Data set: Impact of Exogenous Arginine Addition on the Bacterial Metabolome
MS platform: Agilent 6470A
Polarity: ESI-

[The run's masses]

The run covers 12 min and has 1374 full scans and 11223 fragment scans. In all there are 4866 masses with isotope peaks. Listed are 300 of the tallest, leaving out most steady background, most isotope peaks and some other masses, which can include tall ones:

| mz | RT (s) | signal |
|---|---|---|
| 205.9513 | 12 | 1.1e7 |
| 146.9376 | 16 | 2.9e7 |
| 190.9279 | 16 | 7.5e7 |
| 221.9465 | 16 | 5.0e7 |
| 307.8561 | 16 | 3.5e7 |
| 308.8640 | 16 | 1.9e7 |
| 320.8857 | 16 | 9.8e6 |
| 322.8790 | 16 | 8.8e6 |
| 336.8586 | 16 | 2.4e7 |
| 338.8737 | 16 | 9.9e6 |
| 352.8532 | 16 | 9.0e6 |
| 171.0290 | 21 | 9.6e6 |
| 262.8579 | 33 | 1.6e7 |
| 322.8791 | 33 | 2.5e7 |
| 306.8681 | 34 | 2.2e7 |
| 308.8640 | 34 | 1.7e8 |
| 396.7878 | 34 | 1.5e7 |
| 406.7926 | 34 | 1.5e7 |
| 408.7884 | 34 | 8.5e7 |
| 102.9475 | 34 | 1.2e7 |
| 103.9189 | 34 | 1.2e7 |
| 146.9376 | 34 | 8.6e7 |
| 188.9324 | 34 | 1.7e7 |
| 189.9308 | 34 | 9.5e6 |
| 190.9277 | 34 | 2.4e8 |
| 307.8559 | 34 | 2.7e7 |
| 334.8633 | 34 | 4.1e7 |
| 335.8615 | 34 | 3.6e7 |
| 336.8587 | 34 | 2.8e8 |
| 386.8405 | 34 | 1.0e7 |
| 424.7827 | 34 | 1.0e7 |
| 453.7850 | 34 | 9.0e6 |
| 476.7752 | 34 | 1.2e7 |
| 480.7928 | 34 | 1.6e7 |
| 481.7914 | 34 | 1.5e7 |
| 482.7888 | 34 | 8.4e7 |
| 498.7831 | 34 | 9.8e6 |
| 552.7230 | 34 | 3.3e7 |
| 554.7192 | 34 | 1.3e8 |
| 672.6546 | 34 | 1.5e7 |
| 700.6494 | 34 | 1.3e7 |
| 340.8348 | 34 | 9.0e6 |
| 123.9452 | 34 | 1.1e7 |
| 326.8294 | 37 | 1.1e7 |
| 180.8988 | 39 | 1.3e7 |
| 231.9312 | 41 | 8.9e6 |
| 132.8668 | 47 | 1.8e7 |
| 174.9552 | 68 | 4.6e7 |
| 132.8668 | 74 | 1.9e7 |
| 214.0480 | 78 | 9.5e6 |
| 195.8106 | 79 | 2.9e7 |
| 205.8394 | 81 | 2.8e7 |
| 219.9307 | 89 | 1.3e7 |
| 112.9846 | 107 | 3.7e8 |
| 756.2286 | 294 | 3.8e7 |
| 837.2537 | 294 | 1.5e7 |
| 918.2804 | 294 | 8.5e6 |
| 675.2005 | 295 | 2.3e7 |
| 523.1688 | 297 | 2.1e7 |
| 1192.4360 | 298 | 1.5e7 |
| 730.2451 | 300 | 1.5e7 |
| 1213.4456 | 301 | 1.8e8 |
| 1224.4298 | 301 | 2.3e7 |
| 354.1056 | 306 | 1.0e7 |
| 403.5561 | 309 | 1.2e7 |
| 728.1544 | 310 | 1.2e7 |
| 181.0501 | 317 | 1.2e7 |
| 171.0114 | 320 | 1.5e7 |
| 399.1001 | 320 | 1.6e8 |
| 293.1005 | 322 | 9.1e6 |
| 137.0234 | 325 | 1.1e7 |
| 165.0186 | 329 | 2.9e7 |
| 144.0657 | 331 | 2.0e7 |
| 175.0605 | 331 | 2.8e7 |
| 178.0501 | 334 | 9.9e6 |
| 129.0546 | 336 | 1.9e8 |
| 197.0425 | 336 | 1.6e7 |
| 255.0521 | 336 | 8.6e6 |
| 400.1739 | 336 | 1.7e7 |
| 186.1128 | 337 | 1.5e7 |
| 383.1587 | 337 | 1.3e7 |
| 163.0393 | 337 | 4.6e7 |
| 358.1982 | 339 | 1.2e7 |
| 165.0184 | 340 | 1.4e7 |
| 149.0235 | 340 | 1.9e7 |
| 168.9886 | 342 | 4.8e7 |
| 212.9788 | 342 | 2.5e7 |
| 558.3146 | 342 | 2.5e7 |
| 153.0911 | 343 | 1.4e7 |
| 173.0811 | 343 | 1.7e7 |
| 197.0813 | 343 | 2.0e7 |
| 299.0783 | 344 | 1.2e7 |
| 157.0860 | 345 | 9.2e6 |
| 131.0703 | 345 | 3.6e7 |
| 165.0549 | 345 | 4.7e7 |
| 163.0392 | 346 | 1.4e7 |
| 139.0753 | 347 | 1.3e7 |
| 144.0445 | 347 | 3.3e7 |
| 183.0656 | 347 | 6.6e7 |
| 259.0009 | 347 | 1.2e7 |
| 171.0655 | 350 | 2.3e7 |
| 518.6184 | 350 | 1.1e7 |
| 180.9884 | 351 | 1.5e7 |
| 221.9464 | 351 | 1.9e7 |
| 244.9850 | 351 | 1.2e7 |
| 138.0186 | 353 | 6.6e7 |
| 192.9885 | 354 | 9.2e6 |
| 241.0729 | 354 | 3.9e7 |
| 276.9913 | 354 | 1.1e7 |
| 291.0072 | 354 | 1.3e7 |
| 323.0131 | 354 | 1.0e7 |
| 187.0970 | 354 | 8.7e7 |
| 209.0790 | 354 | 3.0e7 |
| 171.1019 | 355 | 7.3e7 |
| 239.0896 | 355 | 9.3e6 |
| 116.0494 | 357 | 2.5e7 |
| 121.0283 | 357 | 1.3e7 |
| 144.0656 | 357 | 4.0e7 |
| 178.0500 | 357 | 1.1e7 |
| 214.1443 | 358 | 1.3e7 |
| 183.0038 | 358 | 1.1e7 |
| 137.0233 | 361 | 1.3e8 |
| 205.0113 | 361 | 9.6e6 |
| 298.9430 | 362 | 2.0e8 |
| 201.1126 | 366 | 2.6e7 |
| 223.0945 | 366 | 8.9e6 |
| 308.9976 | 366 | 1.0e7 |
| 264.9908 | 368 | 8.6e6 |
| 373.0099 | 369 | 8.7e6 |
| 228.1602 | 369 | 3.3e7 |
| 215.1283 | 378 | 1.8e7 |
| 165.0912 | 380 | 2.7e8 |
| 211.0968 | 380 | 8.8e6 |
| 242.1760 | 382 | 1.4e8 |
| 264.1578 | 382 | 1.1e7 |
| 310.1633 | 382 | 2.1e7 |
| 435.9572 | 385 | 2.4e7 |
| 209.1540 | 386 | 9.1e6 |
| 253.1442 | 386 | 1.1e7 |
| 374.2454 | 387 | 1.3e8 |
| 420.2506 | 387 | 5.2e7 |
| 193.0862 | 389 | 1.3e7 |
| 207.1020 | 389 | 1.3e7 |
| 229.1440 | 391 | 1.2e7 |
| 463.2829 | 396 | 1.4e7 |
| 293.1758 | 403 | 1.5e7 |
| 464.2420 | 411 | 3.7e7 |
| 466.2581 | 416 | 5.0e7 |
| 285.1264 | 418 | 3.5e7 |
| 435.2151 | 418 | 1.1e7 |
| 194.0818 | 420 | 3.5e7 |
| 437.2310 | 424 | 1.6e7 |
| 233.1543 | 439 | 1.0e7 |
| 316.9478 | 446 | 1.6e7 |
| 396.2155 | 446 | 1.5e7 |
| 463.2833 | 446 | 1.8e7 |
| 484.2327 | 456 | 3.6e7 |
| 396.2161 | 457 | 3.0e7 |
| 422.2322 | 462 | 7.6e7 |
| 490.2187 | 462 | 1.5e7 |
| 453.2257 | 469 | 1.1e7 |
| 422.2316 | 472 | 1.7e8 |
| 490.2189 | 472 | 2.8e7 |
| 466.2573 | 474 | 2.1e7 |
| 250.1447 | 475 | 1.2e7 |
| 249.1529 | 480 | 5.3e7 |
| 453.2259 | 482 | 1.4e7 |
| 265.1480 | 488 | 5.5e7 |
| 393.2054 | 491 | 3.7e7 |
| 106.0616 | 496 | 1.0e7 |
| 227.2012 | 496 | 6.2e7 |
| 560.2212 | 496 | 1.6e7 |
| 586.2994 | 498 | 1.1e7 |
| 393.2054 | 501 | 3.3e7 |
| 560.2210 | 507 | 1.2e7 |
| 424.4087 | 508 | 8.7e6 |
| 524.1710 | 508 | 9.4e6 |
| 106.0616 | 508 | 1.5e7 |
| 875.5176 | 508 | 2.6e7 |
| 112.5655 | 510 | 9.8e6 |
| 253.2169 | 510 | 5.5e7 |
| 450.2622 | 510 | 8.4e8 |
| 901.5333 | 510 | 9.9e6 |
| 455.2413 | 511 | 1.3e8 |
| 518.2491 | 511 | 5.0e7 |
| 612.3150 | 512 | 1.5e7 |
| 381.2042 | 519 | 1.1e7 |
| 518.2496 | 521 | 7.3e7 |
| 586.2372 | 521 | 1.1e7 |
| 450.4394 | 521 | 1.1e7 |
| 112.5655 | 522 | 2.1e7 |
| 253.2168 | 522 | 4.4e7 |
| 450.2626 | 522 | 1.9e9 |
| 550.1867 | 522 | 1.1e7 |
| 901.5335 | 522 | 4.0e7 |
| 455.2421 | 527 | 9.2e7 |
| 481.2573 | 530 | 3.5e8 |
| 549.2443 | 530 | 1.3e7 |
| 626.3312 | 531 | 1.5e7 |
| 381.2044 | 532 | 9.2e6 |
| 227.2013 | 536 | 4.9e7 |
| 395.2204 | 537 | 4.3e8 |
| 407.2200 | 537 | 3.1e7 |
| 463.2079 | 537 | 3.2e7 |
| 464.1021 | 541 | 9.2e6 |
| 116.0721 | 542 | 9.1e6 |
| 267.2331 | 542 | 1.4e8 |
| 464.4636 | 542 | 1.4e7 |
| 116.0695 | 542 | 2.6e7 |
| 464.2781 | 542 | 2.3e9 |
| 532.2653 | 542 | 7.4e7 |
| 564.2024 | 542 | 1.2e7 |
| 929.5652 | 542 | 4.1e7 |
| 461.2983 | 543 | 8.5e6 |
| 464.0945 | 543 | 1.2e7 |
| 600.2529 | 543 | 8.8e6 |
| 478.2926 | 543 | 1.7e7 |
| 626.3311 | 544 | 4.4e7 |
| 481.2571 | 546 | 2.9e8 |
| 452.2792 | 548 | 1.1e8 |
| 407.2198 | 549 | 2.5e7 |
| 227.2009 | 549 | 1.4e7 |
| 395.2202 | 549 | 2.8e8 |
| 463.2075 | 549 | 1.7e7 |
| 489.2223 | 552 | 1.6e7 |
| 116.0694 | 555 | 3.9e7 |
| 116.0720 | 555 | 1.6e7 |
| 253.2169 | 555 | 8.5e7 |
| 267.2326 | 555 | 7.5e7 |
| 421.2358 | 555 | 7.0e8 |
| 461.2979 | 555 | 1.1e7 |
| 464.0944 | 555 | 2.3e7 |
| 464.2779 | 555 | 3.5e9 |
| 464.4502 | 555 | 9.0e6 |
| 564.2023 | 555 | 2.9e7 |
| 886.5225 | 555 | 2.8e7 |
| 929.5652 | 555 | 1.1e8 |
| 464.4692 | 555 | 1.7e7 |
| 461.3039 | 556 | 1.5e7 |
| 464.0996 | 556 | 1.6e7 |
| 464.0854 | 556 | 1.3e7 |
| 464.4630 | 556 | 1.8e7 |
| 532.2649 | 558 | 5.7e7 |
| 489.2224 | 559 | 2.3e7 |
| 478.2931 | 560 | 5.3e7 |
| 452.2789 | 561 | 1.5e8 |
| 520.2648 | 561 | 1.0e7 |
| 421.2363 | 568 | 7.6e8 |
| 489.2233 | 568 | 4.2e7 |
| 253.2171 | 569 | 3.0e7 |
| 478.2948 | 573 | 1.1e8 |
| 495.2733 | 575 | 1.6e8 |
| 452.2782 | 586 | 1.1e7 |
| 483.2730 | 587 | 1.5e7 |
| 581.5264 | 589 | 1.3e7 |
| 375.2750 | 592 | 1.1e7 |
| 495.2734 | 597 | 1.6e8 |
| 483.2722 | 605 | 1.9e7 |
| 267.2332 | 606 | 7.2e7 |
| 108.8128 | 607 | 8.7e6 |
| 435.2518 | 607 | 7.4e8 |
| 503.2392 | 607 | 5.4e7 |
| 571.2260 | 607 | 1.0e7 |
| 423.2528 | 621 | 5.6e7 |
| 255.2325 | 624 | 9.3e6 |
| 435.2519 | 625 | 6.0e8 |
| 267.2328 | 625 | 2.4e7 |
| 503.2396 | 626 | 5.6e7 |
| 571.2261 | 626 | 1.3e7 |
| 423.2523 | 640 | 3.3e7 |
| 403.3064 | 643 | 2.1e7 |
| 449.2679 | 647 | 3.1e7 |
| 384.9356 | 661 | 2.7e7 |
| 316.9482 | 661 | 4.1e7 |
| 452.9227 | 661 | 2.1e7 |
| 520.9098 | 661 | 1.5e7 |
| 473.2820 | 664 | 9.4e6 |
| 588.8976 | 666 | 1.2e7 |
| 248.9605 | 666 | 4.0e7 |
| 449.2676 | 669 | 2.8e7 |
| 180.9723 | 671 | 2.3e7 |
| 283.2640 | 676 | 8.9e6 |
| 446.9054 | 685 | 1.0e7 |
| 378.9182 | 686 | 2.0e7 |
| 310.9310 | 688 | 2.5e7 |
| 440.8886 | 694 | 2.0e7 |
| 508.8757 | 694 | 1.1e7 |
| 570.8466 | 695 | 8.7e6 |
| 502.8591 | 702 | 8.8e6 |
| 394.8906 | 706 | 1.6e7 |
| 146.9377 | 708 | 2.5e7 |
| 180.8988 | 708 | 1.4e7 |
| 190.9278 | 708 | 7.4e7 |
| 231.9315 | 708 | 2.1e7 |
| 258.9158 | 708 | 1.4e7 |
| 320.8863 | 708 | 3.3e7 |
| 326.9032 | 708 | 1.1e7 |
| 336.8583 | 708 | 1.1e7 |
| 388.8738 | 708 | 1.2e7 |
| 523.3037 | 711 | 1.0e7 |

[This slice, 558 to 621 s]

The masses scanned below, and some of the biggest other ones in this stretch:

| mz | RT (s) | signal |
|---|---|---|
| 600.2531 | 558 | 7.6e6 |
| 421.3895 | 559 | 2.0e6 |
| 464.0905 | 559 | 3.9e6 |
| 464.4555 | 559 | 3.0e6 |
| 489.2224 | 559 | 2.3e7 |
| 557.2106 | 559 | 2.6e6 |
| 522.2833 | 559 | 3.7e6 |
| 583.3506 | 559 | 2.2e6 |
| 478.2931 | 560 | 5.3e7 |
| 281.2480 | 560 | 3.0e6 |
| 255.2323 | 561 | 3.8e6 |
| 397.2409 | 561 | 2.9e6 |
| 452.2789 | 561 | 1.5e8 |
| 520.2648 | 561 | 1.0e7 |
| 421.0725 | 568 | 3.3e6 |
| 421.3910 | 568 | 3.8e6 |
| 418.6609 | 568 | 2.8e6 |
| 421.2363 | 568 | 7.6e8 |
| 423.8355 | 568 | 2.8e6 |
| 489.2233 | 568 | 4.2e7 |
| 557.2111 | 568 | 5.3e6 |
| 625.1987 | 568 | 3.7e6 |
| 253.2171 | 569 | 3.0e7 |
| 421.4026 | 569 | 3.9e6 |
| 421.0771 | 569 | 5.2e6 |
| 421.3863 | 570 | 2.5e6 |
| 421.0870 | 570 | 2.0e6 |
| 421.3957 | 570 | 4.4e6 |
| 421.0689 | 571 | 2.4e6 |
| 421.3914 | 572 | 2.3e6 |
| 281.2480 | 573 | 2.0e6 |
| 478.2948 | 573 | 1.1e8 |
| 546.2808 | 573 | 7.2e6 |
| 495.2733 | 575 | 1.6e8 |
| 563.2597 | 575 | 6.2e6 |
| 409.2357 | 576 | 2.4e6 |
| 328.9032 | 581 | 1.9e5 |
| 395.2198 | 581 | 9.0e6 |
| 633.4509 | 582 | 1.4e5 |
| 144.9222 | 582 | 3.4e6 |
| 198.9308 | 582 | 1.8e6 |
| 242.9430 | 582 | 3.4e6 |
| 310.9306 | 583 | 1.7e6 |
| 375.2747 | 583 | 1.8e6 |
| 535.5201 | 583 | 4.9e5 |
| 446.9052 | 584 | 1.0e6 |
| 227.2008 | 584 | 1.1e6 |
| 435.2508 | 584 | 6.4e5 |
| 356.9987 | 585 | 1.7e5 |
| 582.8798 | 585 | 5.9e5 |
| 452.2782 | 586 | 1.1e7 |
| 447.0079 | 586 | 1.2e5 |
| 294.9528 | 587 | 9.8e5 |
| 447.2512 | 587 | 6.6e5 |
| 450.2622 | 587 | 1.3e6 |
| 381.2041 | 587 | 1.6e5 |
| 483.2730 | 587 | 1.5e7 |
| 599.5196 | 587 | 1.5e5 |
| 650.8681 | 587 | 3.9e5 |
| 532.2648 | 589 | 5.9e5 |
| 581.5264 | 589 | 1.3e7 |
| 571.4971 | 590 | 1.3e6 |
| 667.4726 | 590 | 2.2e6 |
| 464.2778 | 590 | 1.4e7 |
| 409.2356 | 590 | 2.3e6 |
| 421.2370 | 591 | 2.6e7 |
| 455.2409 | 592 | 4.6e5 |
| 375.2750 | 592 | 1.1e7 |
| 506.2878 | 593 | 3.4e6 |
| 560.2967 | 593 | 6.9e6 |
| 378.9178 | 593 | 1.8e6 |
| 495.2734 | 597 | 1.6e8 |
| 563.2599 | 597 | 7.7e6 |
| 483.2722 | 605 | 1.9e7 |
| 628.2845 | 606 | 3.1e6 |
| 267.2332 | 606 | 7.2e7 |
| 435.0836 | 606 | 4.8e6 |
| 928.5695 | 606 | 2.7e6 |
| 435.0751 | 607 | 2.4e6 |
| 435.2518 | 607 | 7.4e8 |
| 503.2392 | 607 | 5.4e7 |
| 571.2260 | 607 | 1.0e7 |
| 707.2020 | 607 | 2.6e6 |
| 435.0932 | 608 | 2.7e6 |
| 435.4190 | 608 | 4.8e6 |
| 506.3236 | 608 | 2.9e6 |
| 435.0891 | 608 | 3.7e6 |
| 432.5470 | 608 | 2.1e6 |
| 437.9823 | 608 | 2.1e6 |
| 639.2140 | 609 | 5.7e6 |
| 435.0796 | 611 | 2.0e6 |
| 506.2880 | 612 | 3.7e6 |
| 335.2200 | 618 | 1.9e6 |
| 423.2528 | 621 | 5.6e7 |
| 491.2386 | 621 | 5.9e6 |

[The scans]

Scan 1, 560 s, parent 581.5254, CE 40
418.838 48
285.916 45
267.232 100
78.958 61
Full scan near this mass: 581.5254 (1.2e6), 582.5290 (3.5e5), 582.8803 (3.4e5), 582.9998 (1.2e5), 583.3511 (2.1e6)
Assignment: Ion formula probably C35H69N2O4-. This scan alone may not settle the call. Much of the strong signal is not assigned to this ion.

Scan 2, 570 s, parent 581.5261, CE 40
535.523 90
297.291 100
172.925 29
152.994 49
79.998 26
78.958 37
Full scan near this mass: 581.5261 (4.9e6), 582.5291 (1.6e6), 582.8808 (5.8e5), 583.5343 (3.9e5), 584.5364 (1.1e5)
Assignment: Ion formula probably C35H69N2O4-.

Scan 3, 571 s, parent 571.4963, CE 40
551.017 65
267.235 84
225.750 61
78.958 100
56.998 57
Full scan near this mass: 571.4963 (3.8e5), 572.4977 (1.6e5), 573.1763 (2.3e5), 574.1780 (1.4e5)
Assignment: Appears at about the same time as scan 1, and together they fit one molecule, C34H68N2O2, as [M+HCOO]- there and [M+Cl]- here. So this ion is probably C34H68ClN2O2-.

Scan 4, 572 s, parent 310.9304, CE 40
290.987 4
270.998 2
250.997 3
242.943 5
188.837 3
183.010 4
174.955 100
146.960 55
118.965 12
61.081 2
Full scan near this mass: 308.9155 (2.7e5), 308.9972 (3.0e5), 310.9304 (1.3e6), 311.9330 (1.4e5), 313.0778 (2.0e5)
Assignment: Likely inorganic or metal-containing ion. Estimated probability 0.80.

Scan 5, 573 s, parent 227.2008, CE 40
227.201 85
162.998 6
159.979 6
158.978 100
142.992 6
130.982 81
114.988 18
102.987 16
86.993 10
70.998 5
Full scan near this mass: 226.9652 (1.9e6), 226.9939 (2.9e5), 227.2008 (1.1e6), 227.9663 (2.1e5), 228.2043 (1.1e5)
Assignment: The ion is C14H27O2-. Possibly formed in the source. Much of the strong signal is not assigned to this ion. The spectrum may be mixed.

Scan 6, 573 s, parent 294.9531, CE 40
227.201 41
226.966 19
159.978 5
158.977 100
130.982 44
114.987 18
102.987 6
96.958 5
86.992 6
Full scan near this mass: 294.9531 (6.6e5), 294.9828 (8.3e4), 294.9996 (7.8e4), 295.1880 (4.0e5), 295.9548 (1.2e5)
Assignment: Likely inorganic or metal-containing ion. Estimated probability 0.80.

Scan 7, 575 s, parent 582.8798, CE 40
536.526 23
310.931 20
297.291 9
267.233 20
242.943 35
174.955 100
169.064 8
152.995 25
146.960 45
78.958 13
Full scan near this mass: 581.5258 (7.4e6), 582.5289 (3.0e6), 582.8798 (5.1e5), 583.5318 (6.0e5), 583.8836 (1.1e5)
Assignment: Likely inorganic or metal-containing ion. Estimated probability 0.80. The spectrum may be mixed.

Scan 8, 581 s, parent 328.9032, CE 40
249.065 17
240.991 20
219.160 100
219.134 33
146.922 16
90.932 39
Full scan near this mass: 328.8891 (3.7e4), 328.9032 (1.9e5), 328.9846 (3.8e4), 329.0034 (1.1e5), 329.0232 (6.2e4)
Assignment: Likely inorganic or metal-containing ion. This scan alone may not settle the call. Estimated probability 0.78. The spectrum may be mixed.

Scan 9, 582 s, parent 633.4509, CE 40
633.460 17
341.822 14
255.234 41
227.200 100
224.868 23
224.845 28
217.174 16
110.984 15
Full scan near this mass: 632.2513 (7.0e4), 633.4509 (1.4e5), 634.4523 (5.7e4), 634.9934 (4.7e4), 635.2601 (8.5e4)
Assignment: Ion C34H66O8P-, likely [M-H]- of C34H67O8P; structure open. Estimated probability 0.92.
Annotated peaks:
  110.984 CH4O4P-
  227.200 C14H27O2-
  255.234 C16H31O2-
Chance of each structure for C34H67O8P [M-H]-:
  CCCCCCCCCCCCCCCC(=O)OCC(COP(=O)(O)OC)OC(=O)CCCCCCCCCCCCC, p=28%
  CCCCCCCCCCCCCCCC(=O)OC(COC(=O)CCCCCCCCCCCCC)COP(=O)(O)OC, p=22%
  other, p=50%

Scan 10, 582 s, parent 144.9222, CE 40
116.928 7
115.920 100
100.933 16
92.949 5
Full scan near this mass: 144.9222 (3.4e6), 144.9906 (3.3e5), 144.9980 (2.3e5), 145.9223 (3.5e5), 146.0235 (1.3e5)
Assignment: Likely inorganic or metal-containing ion. Estimated probability 0.80.

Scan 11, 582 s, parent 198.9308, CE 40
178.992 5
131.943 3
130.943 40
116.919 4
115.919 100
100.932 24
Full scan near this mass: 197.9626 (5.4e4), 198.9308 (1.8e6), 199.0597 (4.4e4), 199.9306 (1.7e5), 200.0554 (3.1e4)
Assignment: Likely inorganic or metal-containing ion. Estimated probability 0.80.

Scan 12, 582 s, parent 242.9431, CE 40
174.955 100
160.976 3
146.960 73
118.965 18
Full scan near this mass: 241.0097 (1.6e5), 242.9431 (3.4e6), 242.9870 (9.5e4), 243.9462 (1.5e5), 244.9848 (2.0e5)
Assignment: Ranked ion formulas (unconfirmed): C4H5O8P2- 0.17. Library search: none.

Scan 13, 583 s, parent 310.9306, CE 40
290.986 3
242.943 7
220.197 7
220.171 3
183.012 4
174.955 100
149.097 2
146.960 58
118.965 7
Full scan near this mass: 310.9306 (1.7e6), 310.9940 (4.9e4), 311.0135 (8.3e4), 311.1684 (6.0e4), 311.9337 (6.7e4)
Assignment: Likely inorganic or metal-containing ion. Estimated probability 0.80.

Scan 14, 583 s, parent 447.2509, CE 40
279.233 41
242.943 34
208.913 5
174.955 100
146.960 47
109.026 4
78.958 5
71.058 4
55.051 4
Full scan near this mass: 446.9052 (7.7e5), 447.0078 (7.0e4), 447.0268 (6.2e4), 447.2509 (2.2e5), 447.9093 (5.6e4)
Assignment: Ion C22H40O7P-, likely [M-H]- of C22H41O7P; structure open. Much of the strong signal is not assigned to this ion. The spectrum may be mixed.

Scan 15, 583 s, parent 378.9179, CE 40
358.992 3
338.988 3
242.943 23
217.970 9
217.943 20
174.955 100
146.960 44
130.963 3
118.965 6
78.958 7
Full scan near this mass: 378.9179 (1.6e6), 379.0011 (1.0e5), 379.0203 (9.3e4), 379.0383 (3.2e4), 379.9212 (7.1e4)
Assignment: Likely inorganic or metal-containing ion. Estimated probability 0.80.

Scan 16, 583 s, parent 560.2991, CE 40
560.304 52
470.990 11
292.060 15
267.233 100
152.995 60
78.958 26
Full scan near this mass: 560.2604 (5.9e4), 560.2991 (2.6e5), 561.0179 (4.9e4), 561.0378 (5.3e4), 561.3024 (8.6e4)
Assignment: Ranked ion formulas (unconfirmed): C27H47NO9P- 0.50. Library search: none.

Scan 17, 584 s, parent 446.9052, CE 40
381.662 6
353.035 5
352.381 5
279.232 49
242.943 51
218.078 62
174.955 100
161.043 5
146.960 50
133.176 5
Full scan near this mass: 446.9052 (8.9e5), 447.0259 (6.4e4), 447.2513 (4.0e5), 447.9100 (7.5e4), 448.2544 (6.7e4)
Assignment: Likely inorganic or metal-containing ion. Estimated probability 0.80.

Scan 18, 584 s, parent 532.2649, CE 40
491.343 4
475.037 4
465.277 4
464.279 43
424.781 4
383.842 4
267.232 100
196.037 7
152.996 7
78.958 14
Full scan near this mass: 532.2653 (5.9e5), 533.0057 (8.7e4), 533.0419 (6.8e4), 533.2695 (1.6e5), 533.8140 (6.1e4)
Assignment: Ion formula probably C25H43NO9P-. This ion alone may not settle the call. Estimated probability 0.68.
Annotated peaks:
  78.958 O3P-
  152.996 C3H6O5P-
  267.232 C17H31O2-

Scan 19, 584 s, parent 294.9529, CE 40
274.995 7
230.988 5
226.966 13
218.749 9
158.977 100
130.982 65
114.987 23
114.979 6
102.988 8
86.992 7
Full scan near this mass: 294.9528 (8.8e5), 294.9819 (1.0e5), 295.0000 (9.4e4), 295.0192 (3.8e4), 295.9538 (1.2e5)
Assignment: Likely inorganic or metal-containing ion. Estimated probability 0.80.

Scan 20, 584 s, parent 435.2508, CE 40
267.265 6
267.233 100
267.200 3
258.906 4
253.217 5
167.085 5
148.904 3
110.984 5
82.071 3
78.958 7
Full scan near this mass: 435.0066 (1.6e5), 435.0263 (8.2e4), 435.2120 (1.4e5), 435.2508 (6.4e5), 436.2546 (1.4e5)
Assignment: [M-H]- of LPA 18:1, C21H41O7P. Estimated probability 0.91.
Annotated peaks:
  78.958 O3P-
  110.984 CH4O4P-
  167.085 C13H11-
  253.217 C16H29O2-
  267.233 C17H31O2-
  267.265 C18H35O-

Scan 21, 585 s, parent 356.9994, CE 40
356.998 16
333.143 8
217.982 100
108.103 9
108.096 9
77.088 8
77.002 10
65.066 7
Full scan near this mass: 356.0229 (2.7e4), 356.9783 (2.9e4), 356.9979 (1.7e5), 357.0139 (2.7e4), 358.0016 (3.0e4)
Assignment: Ranked ion formulas (unconfirmed): C14H15BrClN2O2- 0.22; C15H14ClO4S2- 0.11. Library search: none.

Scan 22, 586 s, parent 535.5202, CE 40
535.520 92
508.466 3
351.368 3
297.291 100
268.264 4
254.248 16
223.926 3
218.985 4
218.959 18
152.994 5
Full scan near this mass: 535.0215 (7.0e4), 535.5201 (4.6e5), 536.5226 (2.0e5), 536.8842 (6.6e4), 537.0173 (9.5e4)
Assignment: This mass peaks at the same time as that of scan 1, and together they fit one molecule, C34H68N2O2, as [M+HCOO]- there and [M-H]- here. The ion is then C34H67N2O2-.
Annotated peaks:
  254.248 C16H32NO-
  268.264 C17H34NO-
  297.291 C18H37N2O-
  535.520 C34H67N2O2- (precursor)
Chance of each structure for C34H68N2O2 [M-H]-:
  N-[2-(hexadecanoylamino)ethyl]hexadecanamide, CCCCCCCCCCCCCCCC(=O)NCCNC(=O)CCCCCCCCCCCCCCC, p=31%
  other, p=69%

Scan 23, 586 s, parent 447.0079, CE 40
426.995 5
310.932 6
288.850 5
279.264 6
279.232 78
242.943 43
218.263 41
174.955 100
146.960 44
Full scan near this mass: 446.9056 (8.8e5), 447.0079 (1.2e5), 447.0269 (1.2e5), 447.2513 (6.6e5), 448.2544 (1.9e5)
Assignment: Likely inorganic or metal-containing ion. Estimated probability 0.80. The spectrum may be mixed.

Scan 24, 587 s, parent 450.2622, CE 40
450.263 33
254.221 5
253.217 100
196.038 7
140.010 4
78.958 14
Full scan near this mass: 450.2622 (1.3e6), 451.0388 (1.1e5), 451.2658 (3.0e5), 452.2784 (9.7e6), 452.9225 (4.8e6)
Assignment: Fragments are those of a lysophosphatidylethanolamine. Mass fits LPE 16:1, C21H42NO7P, as [M-H]-.
Annotated peaks:
  78.958 O3P-
  253.217 C16H29O2-
  450.263 C21H41NO7P- (precursor)

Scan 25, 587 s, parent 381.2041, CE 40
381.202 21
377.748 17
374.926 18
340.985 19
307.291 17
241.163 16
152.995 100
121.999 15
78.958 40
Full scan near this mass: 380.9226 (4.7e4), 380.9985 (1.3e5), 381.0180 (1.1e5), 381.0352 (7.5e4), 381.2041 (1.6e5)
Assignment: Probably LPA 14:0, C17H35O7P, as [M-H]-. Estimated probability 0.70. The spectrum may be mixed.
Annotated peaks:
  78.958 O3P-
  152.995 C3H6O5P-
  381.202 C17H34O7P- (precursor)

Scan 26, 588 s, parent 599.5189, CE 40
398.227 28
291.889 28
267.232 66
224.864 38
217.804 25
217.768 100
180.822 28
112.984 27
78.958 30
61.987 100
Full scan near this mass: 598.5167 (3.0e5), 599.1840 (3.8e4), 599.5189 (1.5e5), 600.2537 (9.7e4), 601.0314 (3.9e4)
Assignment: Likely inorganic or metal-containing ion. Estimated probability 0.65. The spectrum may be mixed.

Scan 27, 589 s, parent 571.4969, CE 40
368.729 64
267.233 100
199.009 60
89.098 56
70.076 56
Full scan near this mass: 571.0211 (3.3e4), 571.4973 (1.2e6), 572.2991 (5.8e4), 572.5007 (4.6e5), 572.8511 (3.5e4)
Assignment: This mass peaks at the same time as that of scan 1, and the two masses fit one molecule, C34H68N2O2, as [M+HCOO]- there and [M+Cl]- here. The ion is then C34H68ClN2O2-.
Annotated peaks:
  89.098 C5H13O-
  267.233 C17H31O2-

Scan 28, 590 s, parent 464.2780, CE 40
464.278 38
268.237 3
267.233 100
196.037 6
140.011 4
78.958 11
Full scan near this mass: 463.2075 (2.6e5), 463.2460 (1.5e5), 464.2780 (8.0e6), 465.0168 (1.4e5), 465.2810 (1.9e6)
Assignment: [M-H]- of LPE 17:1, C22H44NO7P (rule-based lipid annotation).
Annotated peaks:
  78.958 O3P-
  267.233 C17H31O2-
  464.278 C22H43NO7P- (precursor)

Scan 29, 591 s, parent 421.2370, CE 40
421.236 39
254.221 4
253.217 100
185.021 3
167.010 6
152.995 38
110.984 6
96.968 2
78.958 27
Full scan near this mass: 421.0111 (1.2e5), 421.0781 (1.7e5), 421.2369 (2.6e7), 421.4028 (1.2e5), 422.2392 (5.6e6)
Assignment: Ion C20H38O7P-, likely [M-H]- of C20H39O7P; structure open. Estimated probability 0.97. Likely class: Glycerophospholipids.
Annotated peaks:
  78.958 O3P-
  110.984 CH4O4P-
  152.995 C3H6O5P-
  167.010 C4H8O5P-
  253.217 C16H29O2-
  421.236 C20H38O7P- (precursor)
Chance of each structure for C20H39O7P [M-H]-:
  CCCCCCC=CCCCCCCCC(=O)OCC(O)COP(=O)(O)OC (in silico), p=17%
  CCCCCCC=CCCCCCCCC(=O)OC(CO)COP(=O)(O)OC (in silico), p=4%
  other, p=79%

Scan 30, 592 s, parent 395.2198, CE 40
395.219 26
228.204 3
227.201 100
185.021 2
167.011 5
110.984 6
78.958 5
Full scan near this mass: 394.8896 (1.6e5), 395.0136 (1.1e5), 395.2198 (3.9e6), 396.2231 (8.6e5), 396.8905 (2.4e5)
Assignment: Ion C18H36O7P-, likely [M-H]- of C18H37O7P; structure open. Estimated probability 0.98.
Annotated peaks:
  78.958 O3P-
  110.984 CH4O4P-
  227.201 C14H27O2-
  395.219 C18H36O7P- (precursor)
Chance of each structure for C18H37O7P [M-H]-:
  CCCCCCCCCCCCCC(=O)OCC(O)COP(=O)(O)OC (in silico), p=14%
  (2-methoxy-3-phosphonooxypropyl) tetradecanoate, CCCCCCCCCCCCCC(=O)OCC(COP(=O)(O)O)OC, p=5%
  CCCCCCCCCCCCCC(=O)OC(CO)COP(=O)(O)OC (in silico), p=4%
  other, p=77%

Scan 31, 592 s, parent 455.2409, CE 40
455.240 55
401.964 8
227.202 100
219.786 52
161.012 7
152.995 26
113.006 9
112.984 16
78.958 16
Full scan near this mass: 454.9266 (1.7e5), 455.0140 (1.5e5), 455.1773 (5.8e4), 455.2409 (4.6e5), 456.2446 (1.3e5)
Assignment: The ion is C20H40O9P-. Estimated probability 0.94. Likely class: Glycerophospholipids. This ion alone may not settle the call.
Annotated peaks:
  78.958 O3P-
  152.995 C3H6O5P-
  227.202 C14H27O2-
  455.240 C20H40O9P- (precursor)

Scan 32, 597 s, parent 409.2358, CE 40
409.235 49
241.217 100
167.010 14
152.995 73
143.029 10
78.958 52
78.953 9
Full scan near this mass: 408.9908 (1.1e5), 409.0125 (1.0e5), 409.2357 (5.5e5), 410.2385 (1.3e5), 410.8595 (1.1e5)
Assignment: Tentatively the lipid LPA 16:0 (C19H39O7P, [M-H]-). Estimated probability 0.66.
Annotated peaks:
  78.958 O3P-
  152.995 C3H6O5P-
  167.010 C4H8O5P-
  241.217 C15H29O2-
  409.235 C19H38O7P- (precursor)

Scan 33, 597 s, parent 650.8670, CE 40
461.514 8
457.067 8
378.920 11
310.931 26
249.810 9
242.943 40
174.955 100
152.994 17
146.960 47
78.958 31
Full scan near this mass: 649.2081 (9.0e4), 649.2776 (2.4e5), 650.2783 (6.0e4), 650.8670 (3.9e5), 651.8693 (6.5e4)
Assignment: Likely inorganic or metal-containing ion. Estimated probability 0.80.

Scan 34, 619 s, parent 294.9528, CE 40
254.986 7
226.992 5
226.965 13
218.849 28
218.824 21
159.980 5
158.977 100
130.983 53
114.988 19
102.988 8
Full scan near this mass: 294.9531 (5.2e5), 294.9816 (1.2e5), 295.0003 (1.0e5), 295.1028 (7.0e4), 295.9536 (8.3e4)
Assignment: Likely inorganic or metal-containing ion. Estimated probability 0.80.

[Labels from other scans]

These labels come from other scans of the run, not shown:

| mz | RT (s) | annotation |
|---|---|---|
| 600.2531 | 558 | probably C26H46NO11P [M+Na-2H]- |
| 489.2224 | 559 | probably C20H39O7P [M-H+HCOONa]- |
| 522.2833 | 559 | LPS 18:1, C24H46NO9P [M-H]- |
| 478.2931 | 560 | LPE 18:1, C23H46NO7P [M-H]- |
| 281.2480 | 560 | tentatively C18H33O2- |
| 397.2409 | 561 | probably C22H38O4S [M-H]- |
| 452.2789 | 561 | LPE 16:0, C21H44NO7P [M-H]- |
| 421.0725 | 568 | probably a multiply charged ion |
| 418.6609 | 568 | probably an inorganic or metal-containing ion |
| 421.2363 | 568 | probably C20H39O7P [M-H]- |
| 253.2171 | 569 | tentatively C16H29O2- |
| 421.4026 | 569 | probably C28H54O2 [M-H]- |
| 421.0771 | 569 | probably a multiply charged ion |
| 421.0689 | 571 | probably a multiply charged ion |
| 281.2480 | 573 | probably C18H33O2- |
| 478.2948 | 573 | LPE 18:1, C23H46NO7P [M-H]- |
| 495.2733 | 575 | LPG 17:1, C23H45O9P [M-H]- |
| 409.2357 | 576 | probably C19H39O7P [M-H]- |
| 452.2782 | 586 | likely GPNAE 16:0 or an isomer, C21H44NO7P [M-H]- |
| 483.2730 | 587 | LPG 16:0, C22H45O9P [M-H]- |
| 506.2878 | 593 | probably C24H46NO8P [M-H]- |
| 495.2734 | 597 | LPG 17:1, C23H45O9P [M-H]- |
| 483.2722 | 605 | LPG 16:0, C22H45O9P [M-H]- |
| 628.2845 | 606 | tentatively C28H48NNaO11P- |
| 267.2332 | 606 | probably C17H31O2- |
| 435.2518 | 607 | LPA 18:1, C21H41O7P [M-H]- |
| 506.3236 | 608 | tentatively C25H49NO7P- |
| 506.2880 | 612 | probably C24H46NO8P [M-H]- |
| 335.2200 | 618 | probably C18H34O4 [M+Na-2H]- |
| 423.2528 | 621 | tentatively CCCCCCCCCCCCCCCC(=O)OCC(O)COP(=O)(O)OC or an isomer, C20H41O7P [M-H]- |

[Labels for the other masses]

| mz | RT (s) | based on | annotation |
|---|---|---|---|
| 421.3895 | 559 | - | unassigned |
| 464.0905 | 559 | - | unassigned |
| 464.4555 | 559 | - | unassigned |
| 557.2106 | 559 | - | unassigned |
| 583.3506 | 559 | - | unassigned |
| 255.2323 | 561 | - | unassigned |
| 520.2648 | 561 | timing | probably [M-H+HCOONa]- of the molecule that gives 452.2789 (LPE 16:0) |
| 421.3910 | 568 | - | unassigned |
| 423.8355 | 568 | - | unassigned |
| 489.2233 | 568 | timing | probably [M-H+HCOONa]- of the molecule that gives 421.2363 (C20H39O7P) |
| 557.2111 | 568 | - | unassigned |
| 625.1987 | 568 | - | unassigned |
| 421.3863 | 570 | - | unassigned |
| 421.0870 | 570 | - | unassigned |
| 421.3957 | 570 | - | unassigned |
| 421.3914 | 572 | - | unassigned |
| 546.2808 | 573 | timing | probably [M-H+HCOONa]- of the molecule that gives 478.2948 (LPE 18:1) |
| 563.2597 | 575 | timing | probably [M-H+HCOONa]- of the molecule that gives 495.2733 (LPG 17:1) |
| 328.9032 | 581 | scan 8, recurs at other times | probably an inorganic or metal-containing ion (perhaps background, or a peak's tail) |
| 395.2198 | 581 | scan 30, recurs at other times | probably C18H37O7P [M-H]- (perhaps background, or a peak's tail) |
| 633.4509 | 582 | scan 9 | probably C34H67O8P [M-H]- |
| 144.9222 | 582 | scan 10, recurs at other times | probably an inorganic or metal-containing ion (perhaps background, or a peak's tail) |
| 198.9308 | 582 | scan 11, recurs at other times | probably an inorganic or metal-containing ion (perhaps background, or a peak's tail) |
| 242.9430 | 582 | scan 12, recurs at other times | unassigned (perhaps background, or a peak's tail) |
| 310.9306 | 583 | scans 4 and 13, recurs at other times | probably an inorganic or metal-containing ion (perhaps background, or a peak's tail) |
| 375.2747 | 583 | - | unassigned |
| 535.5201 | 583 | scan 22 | probably C34H68N2O2 [M-H]- |
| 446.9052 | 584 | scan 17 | probably an inorganic or metal-containing ion |
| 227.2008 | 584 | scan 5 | probably C14H27O2- (the spectrum may be mixed) |
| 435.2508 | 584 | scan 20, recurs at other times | LPA 18:1, C21H41O7P [M-H]- (perhaps background, or a peak's tail) |
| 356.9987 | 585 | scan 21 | unassigned |
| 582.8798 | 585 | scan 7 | probably an inorganic or metal-containing ion |
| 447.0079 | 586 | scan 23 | probably an inorganic or metal-containing ion |
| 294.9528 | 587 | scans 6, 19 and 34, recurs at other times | probably an inorganic or metal-containing ion (perhaps background, or a peak's tail) |
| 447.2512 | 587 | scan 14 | probably C22H41O7P [M-H]- (the spectrum may be mixed) |
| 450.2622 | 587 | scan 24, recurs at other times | LPE 16:1, C21H42NO7P [M-H]- (perhaps background, or a peak's tail) |
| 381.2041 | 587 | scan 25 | likely LPA 14:0, C17H35O7P [M-H]- (the spectrum may be mixed) |
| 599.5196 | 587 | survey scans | probably an isotope peak of 598.5164 |
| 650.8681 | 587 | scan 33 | probably an inorganic or metal-containing ion |
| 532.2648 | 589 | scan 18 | tentatively C25H43NO9P- |
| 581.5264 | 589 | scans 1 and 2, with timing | probably [M+HCOO]- of the molecule that gives 571.4971 (C34H68N2O2) |
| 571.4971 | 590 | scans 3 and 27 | probably C34H68N2O2 [M+Cl]- |
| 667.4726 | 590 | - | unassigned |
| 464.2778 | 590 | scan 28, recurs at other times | LPE 17:1, C22H44NO7P [M-H]- (perhaps background, or a peak's tail) |
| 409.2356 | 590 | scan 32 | tentatively LPA 16:0, C19H39O7P [M-H]- |
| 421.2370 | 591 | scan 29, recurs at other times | probably C20H39O7P [M-H]- (perhaps background, or a peak's tail) |
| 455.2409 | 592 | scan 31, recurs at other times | probably C20H40O9P- (perhaps background, or a peak's tail) |
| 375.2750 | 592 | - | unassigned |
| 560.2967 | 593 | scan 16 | unassigned |
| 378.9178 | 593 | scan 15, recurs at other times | probably an inorganic or metal-containing ion (perhaps background, or a peak's tail) |
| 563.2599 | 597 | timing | probably [M-H+HCOONa]- of the molecule that gives 495.2734 (LPG 17:1) |
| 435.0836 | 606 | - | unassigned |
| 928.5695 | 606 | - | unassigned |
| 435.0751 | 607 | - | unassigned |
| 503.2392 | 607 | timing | probably [M-H+HCOONa]- of the molecule that gives 435.2518 (LPA 18:1) |
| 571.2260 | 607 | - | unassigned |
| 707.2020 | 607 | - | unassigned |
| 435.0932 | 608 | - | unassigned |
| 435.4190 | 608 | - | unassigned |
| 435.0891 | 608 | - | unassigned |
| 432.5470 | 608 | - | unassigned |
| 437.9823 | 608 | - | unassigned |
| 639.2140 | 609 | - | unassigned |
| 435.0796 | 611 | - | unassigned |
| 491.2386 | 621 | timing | probably [M-H+HCOONa]- of the molecule that gives 423.2528 (tentatively CCCCCCCCCCCCCCCC(=O)OCC(O)COP(=O)(O)OC or an isomer) |

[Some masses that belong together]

- At 561 s, 2 masses probably come from one molecule, LPE 16:0 (C21H44NO7P): 452.2789 [M-H]- and 520.2648 [M-H+HCOONa]-.
- At 568 s, 2 masses probably come from one molecule, C20H39O7P: 421.2363 [M-H]- and 489.2233 [M-H+HCOONa]-.
- At 573 s, 2 masses probably come from one molecule, LPE 18:1 (C23H46NO7P): 478.2948 [M-H]- and 546.2808 [M-H+HCOONa]-.
- At 575 s, 2 masses probably come from one molecule, LPG 17:1 (C23H45O9P): 495.2733 [M-H]- and 563.2597 [M-H+HCOONa]-.
- At 590 s, 2 masses probably come from one molecule, C34H68N2O2: 571.4971 [M+Cl]- and 581.5264 [M+HCOO]-.
- At 597 s, 2 masses probably come from one molecule, LPG 17:1 (C23H45O9P): 495.2734 [M-H]- and 563.2599 [M-H+HCOONa]-.
- At 607 s, 2 masses probably come from one molecule, LPA 18:1 (C21H41O7P): 435.2518 [M-H]- and 503.2392 [M-H+HCOONa]-.
- At 621 s, 2 masses probably come from one molecule, tentatively CCCCCCCCCCCCCCCC(=O)OCC(O)COP(=O)(O)OC or an isomer (C20H41O7P): 423.2528 [M-H]- and 491.2386 [M-H+HCOONa]-.